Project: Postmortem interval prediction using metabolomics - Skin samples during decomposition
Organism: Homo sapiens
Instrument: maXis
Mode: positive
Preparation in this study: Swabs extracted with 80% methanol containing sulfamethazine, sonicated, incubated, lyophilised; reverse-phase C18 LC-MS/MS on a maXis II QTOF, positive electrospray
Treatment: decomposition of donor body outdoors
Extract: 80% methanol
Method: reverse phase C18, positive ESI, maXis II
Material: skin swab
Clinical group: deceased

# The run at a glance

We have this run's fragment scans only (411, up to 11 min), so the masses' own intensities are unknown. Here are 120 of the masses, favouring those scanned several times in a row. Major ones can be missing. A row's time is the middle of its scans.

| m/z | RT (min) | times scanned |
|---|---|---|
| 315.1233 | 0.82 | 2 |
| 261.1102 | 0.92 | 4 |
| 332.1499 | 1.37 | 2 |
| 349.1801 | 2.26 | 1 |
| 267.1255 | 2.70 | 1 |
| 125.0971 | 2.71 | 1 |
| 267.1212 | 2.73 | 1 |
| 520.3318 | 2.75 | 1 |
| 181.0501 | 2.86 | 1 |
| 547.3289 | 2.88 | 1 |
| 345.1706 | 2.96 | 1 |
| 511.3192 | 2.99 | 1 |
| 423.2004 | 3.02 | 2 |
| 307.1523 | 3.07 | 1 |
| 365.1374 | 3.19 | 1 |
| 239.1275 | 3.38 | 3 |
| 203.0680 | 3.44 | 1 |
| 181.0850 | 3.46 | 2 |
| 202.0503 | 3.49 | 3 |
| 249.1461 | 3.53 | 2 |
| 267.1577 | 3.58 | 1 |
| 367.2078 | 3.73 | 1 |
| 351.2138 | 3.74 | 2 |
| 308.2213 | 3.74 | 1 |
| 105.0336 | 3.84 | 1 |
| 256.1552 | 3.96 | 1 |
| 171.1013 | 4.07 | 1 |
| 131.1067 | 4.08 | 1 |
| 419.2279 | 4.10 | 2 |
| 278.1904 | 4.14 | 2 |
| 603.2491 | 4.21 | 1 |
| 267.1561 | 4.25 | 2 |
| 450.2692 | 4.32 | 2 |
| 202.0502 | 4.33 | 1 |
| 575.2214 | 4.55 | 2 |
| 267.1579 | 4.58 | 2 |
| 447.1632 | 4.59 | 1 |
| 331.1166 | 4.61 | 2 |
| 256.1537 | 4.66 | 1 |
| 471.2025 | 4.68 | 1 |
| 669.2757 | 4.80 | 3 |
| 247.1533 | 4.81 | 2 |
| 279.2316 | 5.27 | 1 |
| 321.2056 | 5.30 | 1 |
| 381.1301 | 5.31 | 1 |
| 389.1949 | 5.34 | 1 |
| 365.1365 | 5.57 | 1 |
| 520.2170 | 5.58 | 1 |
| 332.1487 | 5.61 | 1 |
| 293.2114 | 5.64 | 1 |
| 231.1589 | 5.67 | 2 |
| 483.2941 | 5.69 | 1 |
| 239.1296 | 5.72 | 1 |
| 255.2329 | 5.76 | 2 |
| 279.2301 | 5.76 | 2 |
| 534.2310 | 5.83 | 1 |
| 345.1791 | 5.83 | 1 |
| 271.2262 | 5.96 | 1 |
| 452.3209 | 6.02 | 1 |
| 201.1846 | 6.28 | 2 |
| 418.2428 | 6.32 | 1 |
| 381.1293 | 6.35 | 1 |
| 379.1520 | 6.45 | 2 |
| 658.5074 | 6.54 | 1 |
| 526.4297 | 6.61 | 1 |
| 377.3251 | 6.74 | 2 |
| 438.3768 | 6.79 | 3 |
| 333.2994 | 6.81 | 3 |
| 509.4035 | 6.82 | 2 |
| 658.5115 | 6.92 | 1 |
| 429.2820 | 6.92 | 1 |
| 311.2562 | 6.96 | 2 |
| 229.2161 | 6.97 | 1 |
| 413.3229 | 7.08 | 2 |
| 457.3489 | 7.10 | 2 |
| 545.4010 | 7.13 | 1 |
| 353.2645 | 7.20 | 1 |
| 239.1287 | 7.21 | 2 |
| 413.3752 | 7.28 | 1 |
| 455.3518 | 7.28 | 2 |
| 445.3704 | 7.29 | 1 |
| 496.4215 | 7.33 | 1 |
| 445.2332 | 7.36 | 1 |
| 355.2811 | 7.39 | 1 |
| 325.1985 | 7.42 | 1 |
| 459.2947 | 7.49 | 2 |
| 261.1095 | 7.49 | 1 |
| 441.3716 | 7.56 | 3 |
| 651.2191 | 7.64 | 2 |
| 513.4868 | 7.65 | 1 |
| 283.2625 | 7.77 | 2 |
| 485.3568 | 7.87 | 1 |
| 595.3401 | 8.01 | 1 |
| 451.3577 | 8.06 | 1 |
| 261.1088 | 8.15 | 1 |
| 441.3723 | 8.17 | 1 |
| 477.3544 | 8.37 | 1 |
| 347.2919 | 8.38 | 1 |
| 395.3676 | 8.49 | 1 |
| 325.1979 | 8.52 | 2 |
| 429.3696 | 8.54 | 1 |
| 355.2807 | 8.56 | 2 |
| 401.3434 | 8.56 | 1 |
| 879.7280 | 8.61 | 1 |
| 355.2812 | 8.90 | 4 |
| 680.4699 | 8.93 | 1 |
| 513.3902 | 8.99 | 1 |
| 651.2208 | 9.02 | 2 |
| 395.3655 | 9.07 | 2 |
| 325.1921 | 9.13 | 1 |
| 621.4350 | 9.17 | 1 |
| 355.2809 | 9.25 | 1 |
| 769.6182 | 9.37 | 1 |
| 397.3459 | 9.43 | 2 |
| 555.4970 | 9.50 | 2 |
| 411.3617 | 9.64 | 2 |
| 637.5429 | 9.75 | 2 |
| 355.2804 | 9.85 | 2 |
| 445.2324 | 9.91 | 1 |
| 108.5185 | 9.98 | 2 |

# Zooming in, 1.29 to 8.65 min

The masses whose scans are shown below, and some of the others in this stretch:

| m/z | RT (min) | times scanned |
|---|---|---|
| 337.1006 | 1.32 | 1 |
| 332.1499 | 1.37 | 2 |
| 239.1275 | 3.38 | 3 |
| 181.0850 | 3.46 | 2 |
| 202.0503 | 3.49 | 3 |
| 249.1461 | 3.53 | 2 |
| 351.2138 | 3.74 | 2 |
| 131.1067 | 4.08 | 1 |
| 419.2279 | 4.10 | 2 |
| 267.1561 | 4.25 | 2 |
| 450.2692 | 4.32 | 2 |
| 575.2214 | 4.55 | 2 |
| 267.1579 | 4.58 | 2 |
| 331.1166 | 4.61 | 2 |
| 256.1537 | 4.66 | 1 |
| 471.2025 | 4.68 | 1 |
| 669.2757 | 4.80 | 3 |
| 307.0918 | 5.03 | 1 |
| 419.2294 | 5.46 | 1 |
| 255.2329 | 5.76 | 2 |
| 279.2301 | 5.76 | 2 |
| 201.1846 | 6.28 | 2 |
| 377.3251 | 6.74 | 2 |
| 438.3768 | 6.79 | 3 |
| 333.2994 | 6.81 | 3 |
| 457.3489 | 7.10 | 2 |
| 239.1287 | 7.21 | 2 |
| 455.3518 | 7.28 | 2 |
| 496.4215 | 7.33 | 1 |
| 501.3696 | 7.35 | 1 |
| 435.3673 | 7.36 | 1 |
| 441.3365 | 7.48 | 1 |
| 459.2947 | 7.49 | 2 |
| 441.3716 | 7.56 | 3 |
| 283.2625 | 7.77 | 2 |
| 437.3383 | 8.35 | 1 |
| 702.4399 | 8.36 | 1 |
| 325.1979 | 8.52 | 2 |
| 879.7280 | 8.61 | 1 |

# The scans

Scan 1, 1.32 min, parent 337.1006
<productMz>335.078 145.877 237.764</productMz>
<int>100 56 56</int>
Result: Ion formula C18H18NaO5+; adduct and structure open. Another ion of the same compound would help confirm this.

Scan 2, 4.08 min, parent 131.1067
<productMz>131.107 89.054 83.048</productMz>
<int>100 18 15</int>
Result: Ion formula C7H15O2+; adduct and structure open. A better scan would help confirm this.

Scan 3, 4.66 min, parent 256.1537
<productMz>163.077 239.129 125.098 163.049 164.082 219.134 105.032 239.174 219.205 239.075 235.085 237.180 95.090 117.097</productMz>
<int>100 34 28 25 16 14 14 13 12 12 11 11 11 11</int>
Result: Ion formula probably C13H22NO4+.

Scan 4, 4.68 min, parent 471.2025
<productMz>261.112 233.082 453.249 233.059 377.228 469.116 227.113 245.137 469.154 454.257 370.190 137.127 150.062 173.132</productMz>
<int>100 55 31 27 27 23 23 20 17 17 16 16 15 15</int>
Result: Ion formula probably C24H32NaO8+. A better scan would help confirm this.

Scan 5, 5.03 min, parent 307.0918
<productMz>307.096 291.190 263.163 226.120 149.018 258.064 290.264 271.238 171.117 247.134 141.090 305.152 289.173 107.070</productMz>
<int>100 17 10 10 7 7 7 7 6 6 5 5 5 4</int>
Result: Ion formula probably C17H16NaO4+. Another ion of the same compound would help confirm this.

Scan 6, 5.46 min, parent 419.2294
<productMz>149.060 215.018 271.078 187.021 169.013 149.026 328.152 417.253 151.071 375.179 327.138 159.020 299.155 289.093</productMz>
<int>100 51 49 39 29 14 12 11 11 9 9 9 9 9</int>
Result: C20H35O9+; most likely C20H34O9 as [M+H]+. No structure assigned. Confidence 0.88. Likely class: Carboxylic acids and derivatives. A better scan would help confirm this.
Annotated peaks:
  289.093 C12H17O8+ (loss of C8H18O)
  215.018 C8H7O7+
  169.013 C7H5O5+
  149.060 C9H9O2+

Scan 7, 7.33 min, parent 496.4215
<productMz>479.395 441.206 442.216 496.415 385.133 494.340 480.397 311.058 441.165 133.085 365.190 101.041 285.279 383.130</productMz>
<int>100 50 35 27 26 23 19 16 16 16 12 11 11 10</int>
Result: Ion formula probably C26H58NO7+. A better scan would help confirm this. Much of the strong signal is not assigned to this ion.

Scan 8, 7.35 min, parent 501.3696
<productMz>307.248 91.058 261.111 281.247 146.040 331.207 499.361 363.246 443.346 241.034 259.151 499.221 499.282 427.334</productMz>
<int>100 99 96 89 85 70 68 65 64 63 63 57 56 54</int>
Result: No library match. Tentative formulas, best first: C27H53N2O4S+, score 0.11.

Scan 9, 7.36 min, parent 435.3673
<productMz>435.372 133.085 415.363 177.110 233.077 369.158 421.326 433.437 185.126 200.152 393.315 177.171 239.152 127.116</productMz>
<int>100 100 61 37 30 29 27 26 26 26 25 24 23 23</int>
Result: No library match. Formula: undetermined. Neutral losses: HF to 415.363.

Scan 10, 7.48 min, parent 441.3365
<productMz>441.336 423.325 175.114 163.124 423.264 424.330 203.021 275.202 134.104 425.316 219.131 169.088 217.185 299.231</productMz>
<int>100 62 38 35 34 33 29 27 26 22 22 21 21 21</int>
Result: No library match. Formula: undetermined. Neutral losses: H2O to 423.325.

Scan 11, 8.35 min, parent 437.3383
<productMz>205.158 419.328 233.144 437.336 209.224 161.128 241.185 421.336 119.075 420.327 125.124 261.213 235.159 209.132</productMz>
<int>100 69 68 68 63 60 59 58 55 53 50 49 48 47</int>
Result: Ion formula probably C28H46NaO2+. Another ion of the same compound would help confirm this. Much of the strong signal is not assigned to this ion.

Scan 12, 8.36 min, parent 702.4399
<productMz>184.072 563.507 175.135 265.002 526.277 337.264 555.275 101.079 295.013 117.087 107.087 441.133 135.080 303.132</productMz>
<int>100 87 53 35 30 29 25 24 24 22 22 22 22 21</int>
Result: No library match. Formula: undetermined. Small ions: 107.087 C8H11+.

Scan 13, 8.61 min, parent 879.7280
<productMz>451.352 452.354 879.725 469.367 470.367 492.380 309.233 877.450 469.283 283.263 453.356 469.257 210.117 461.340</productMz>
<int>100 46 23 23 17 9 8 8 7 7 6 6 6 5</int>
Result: Ion formula probably C58H96NaO4+. A better scan would help confirm this. Confidence 0.80.
Structure candidates for C29H48O2 [2M+Na]+, most likely first:
  CCC(CCC(C)C1CCC2C3C(=O)C=C4CC(O)CCC4(C)C3CCC12C)C(C)C 20%
  6alpha-hydroxystigmast-4-en-3-one, CCC(CCC(C)C1CCC2C3CC(O)C4=CC(=O)CCC4(C)C3CCC12C)C(C)C 13%
  CC(C)CCCC(C)C1CCC2(C)C3=C(CCC12C)C1(C)CCC(O)C(C)C1CC3=O 3%
  other 64%
Annotated peaks:
  879.725 precursor
  451.352 C29H48NaO2+
  283.263 C18H35O2+

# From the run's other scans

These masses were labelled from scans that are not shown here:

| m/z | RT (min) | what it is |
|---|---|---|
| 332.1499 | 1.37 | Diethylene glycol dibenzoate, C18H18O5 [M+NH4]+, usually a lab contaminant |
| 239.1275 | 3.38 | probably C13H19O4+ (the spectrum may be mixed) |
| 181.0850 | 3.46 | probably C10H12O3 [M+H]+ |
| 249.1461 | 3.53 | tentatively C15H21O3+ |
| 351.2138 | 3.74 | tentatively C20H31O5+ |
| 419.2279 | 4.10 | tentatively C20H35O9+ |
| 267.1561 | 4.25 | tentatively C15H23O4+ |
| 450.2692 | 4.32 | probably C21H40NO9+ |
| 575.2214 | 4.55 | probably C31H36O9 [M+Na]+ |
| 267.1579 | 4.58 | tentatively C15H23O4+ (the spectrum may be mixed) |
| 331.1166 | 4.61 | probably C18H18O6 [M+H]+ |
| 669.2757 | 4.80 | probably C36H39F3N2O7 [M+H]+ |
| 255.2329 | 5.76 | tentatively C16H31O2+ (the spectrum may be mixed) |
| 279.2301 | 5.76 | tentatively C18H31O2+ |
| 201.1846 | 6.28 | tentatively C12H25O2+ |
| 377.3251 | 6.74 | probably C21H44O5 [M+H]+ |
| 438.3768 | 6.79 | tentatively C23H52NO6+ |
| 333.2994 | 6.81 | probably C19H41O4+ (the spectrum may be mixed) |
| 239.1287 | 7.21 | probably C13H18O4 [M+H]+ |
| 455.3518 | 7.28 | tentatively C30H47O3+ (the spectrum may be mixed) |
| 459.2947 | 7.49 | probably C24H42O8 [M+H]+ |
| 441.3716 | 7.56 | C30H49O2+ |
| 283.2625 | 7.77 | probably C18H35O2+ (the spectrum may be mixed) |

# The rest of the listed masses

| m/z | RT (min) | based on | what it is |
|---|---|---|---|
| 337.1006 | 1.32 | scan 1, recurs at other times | probably C18H18NaO5+ (perhaps background, or a peak's tail) |
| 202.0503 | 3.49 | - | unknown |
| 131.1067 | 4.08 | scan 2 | probably C7H15O2+ |
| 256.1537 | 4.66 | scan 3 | tentatively C13H22NO4+ |
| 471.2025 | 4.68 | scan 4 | tentatively C24H32NaO8+ |
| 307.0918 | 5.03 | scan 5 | tentatively C17H16NaO4+ |
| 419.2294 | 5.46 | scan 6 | probably C20H34O9 [M+H]+ |
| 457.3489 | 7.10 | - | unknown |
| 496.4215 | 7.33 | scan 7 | tentatively C26H58NO7+ (the spectrum may be mixed) |
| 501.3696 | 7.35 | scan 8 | unknown |
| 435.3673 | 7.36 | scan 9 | unknown |
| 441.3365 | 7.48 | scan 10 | unknown |
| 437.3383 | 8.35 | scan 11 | tentatively C28H46NaO2+ (the spectrum may be mixed) |
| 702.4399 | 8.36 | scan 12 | unknown |
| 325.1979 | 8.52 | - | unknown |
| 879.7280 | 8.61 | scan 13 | tentatively C58H96NaO4+ |